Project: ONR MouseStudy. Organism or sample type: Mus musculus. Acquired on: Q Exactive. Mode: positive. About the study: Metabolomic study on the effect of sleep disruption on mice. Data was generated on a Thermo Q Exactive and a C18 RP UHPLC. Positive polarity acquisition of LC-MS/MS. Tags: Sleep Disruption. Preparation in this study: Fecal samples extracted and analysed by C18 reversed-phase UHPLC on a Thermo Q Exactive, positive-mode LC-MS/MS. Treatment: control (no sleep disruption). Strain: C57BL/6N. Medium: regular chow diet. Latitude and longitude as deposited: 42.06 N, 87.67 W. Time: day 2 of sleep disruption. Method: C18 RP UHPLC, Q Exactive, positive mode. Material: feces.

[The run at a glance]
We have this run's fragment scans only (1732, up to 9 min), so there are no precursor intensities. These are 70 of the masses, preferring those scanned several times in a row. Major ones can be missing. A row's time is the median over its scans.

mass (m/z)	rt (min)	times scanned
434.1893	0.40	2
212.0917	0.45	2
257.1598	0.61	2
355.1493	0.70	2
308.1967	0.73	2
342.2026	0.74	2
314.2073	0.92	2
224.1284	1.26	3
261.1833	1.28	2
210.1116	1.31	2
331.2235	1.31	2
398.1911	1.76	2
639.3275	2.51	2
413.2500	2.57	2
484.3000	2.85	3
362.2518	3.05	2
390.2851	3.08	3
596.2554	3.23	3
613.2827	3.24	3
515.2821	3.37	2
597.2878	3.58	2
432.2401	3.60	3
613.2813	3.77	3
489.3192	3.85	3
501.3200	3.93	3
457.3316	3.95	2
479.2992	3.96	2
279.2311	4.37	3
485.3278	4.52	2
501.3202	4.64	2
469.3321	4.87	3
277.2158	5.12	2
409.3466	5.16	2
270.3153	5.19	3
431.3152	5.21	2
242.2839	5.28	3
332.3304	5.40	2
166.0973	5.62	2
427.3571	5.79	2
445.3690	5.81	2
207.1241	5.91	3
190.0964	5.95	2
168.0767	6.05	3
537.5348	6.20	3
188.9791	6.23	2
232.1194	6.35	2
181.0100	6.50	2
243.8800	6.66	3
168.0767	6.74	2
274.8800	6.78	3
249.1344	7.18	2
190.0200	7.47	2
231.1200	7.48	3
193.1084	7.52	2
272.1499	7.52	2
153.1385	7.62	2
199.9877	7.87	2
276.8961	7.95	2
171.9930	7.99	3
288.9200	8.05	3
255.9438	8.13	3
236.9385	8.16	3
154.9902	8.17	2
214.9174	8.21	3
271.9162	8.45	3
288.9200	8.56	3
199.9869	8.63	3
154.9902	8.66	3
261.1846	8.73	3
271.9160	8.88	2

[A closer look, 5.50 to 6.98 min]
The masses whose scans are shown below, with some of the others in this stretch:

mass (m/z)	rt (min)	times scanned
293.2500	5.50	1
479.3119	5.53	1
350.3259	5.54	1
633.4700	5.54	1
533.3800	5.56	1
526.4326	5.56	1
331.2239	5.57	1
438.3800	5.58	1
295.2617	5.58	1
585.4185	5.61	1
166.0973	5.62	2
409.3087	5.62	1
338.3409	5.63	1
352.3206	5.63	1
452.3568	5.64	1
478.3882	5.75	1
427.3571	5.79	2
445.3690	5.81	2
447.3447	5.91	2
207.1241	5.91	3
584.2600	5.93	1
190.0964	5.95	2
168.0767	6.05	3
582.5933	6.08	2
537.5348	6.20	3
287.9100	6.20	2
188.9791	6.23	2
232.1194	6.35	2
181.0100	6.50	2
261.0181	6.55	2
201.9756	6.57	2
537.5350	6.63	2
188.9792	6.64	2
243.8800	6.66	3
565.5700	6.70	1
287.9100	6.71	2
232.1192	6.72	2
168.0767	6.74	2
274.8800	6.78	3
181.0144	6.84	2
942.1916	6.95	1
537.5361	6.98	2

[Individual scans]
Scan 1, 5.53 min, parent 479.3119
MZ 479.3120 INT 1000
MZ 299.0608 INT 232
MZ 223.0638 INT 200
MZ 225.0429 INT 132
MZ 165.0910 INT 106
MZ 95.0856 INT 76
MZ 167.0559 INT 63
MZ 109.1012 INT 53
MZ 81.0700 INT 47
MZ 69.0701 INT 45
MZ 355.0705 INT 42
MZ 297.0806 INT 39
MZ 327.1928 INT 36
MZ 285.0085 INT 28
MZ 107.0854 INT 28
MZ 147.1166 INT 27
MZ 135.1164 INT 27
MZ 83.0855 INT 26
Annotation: Fragments with one fitting formula: 109.1012 C8H13+, 107.0854 C8H11+, 95.0856 C7H11+, 81.0700 C6H9+, 69.0701 C5H9+. No confident formula. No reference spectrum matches.

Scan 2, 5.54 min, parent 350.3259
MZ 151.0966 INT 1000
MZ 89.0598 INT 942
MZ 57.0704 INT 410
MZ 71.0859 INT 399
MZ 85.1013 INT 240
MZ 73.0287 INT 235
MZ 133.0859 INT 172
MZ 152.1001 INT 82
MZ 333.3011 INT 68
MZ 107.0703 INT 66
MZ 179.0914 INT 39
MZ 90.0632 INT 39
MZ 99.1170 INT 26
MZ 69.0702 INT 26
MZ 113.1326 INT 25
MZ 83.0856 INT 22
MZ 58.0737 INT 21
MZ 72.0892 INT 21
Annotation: Fragment formulas: 151.0966 C6H15O4+, 85.1013 C6H13+, 71.0859 C5H11+, 57.0704 C4H9+. Tentatively 2-[2-(2-tridecoxyethoxy)ethoxy]ethanol, CCCCCCCCCCCCCOCCOCCOCCO or a related isomer (C19H40O4, [M+NH4]+).

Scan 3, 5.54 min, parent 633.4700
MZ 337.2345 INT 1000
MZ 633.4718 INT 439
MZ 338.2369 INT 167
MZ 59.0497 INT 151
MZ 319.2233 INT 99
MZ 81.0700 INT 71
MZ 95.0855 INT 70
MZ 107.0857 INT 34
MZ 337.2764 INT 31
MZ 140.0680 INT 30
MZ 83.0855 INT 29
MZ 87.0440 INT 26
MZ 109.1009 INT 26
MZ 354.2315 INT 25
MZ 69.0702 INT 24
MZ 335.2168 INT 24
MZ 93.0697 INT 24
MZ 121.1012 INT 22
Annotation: Assigned ions: 337.2345 C18H34NaO4+, 59.0497 C3H7O+. Best ion formula, uncertain: C36H66NaO7+.
Ranked candidates for C36H66O7 [M+Na]+:
  CCCCCC=CCC(O)C(O)CCCCCCCC(=O)OC(CCCCCCCC(=O)O)C(O)CC=CCCCCC (in silico): 0.06
  CCCCCC=CCC(O)C(O)CCCCCCCC(=O)OC(CC=CCCCCC)C(O)CCCCCCCC(=O)O (in silico): 0.03
  CCCCCCC(O)CC=CCCCCCCC(O)C(=O)OC(CCCCCCC=CCC(O)CCCCCC)C(=O)O (in silico): 0.03
  not listed: 0.88

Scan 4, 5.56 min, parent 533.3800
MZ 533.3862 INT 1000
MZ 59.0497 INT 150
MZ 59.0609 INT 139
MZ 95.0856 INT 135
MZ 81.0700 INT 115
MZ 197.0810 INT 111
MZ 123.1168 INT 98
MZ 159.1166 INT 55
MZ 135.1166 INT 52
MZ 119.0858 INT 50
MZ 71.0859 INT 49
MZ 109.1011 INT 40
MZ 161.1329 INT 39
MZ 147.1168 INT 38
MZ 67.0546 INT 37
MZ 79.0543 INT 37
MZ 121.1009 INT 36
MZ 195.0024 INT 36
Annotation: Fragments with one fitting formula: 123.1168 C9H15+, 95.0856 C7H11+, 81.0700 C6H9+, 59.0609 C2H7N2+, 59.0497 C3H7O+. Candidate ion formulas, none certain: C27H53N2O8+ 0.13. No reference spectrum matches.

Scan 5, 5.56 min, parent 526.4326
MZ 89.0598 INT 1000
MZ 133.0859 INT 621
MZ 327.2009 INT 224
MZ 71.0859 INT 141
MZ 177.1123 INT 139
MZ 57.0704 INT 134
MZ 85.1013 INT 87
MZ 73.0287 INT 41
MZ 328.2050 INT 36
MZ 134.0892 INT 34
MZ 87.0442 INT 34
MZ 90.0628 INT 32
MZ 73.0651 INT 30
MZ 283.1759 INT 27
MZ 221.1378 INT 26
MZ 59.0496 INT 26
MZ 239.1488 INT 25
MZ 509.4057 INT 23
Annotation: Fragment formulas: 327.2009 C14H31O8+, 85.1013 C6H13+, 71.0859 C5H11+, 57.0704 C4H9+. Tentatively CCCCCCCCCCCCCOCCOCCOCCOCCOCCOCCOCCO or a related isomer (C27H56O8, [M+NH4]+).

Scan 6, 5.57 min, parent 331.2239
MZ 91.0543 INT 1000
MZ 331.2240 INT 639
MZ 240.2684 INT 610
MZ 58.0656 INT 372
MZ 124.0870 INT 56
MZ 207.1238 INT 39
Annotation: A weak lead: FA 18:3;O methyl ester, C19H32O3, [M+Na]+. Another ion of the same compound would help confirm this.

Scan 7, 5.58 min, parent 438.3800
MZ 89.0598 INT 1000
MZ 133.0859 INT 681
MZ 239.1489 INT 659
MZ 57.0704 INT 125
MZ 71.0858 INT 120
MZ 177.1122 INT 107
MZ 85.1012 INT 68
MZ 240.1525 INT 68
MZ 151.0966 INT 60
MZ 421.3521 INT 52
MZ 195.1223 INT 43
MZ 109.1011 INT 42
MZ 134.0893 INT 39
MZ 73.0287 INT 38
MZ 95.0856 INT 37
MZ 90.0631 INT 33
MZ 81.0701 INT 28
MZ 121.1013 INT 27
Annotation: Fragments: 239.1489 C10H23O6+, 85.1012 C6H13+, 71.0858 C5H11+, 57.0704 C4H9+. Likely formula C23H48O6 ([M+NH4]+, ion C23H52NO6+). Class: Organooxygen compounds.
Ranked candidates for C23H48O6 [M+NH4]+:
  2-[2-[2-[2-(2-tridecoxyethoxy)ethoxy]ethoxy]ethoxy]ethanol, CCCCCCCCCCCCCOCCOCCOCCOCCOCCO: 0.13
  CCCCCCCCCCCC(C)OCCOCCOCCOCCOCCO (in silico): 0.08
  CCCCCCCC(CCCCC)OCCOCCOCCOCCOCCO: 0.03
  not listed: 0.76

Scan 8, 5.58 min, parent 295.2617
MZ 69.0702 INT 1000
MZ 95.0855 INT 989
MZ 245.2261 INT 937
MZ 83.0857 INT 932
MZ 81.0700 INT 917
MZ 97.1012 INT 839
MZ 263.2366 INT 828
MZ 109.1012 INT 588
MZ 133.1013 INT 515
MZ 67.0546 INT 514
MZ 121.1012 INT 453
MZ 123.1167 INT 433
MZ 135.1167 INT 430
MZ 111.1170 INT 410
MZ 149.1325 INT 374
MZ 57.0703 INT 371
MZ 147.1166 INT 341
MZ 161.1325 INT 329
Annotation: Precursor loses CH4O to 263.2366. Assigned ions: 245.2261 C18H29+, 95.0855 C7H11+, 83.0857 C6H11+, 69.0702 C5H9+. A weak lead: FA 18:1;O methyl ester, C19H36O3, [M+H-H2O]+.

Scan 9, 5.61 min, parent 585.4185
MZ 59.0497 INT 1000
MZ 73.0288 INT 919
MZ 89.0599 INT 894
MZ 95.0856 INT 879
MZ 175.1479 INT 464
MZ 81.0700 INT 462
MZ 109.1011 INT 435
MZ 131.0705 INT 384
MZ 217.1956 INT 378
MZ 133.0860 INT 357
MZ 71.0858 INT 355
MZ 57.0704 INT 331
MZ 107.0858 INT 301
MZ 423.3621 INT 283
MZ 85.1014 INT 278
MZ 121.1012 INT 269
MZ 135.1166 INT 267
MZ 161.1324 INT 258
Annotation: Best ion formula, uncertain: C36H57O6+. Another ion of the same compound would help confirm this.

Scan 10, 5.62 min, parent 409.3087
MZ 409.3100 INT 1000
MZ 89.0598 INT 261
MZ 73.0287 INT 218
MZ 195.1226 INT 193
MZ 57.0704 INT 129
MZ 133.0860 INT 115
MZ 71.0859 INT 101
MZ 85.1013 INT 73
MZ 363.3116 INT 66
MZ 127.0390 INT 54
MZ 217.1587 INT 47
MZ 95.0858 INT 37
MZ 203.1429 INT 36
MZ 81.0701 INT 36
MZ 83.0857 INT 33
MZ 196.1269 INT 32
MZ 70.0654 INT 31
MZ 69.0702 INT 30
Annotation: Fragments with one fitting formula: 89.0598 C4H9O2+, 85.1013 C6H13+, 73.0287 C3H5O2+, 71.0859 C5H11+, 57.0704 C4H9+. Possible markers: 89.0598 (polyethylene glycol unit). No confident formula. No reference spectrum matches.

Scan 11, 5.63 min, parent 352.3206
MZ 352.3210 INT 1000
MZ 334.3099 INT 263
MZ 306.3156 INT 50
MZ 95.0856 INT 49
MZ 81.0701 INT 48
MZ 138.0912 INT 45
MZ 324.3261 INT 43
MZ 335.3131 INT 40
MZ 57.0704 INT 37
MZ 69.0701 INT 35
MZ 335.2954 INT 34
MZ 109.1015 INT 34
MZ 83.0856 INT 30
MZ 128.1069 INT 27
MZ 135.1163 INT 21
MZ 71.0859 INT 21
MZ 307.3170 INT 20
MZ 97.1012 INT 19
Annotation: Peaks explained: 334.3099 C22H40NO+, 306.3156 C21H40N+, 95.0856 C7H11+, 81.0701 C6H9+. Composition C22H42NO2+; not identified further.

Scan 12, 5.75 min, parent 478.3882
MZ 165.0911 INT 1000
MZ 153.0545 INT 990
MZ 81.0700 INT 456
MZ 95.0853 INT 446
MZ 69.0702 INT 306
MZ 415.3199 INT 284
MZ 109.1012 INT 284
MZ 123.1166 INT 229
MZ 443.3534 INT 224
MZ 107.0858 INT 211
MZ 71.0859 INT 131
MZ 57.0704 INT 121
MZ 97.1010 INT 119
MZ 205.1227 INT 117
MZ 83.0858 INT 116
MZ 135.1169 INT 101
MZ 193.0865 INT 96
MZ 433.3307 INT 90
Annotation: Precursor loses H2O + NH3 to 443.3534. Best ion formula, uncertain: C29H52NO4+. Another ion of the same compound would help confirm this.

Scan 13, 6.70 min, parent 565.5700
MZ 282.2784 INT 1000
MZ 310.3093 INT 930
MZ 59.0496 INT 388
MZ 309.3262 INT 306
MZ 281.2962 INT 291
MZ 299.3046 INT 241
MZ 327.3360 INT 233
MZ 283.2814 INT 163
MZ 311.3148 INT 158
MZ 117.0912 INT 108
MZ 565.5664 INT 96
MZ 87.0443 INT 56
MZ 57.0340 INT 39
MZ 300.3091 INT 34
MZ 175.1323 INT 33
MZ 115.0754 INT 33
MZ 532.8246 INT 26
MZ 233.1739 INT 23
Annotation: Assigned product ions: 310.3093 C20H40NO+, 309.3262 C20H41N2+, 282.2784 C18H36NO+, 59.0496 C3H7O+. Likely formula C36H72N2O2 ([M+H]+, ion C36H73N2O2+). Class: Fatty Acyls.
Ranked candidates for C36H72N2O2 [M+H]+:
  N-[2-(hexadecanoylamino)ethyl]octadecanamide, CCCCCCCCCCCCCCCCCC(=O)NCCNC(=O)CCCCCCCCCCCCCCC: 0.56
  not listed: 0.44

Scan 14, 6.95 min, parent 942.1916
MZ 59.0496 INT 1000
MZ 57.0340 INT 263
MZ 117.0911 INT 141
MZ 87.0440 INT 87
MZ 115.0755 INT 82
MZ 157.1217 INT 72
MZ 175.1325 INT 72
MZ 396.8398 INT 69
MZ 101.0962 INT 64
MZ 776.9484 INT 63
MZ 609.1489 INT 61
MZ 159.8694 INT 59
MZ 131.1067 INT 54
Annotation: Fragments with one fitting formula: 87.0440 C4H7O2+, 59.0496 C3H7O+, 57.0340 C3H5O+. No confident formula. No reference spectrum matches.

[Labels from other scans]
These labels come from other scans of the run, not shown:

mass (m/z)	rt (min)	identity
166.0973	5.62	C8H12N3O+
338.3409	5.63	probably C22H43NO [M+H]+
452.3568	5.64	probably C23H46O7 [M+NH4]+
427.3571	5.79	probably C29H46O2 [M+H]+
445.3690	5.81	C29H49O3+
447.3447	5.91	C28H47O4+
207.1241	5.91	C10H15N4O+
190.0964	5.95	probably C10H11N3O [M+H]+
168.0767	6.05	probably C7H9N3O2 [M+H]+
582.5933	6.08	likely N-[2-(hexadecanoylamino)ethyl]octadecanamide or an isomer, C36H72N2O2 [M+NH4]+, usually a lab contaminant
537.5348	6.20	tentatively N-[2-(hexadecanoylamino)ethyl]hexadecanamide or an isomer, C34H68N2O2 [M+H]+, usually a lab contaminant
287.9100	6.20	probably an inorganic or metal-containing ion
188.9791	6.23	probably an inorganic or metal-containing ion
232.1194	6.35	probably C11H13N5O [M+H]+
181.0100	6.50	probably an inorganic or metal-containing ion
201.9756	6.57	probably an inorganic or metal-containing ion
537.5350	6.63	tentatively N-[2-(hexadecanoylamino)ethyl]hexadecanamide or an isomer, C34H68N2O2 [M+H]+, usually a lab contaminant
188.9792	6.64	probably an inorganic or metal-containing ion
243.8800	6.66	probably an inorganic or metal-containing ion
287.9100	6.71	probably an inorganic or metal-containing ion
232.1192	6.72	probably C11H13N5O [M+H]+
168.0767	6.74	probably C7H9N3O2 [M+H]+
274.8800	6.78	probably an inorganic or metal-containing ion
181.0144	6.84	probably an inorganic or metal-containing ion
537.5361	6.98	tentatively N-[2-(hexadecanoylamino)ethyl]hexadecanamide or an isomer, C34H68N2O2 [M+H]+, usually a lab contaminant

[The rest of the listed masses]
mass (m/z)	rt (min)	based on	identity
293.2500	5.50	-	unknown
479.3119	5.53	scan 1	unknown
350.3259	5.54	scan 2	tentatively 2-[2-(2-tridecoxyethoxy)ethoxy]ethanol or an isomer, C19H40O4 [M+NH4]+, usually a lab contaminant
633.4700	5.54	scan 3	tentatively C36H66NaO7+
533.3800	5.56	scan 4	unknown
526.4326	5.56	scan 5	tentatively CCCCCCCCCCCCCOCCOCCOCCOCCOCCOCCOCCO or an isomer, C27H56O8 [M+NH4]+, usually a lab contaminant
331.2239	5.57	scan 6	tentatively FA 18:3;O methyl ester, C19H32O3 [M+Na]+
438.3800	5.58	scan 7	probably C23H48O6 [M+NH4]+
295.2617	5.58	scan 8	tentatively FA 18:1;O methyl ester, C19H36O3 [M+H-H2O]+
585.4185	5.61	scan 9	tentatively C36H57O6+
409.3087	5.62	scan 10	unknown
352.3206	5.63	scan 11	C22H42NO2+
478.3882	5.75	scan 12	tentatively C29H52NO4+
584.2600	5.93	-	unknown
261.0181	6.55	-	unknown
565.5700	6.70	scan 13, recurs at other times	probably C36H72N2O2 [M+H]+ (perhaps background, or a peak's tail)
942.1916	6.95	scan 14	unknown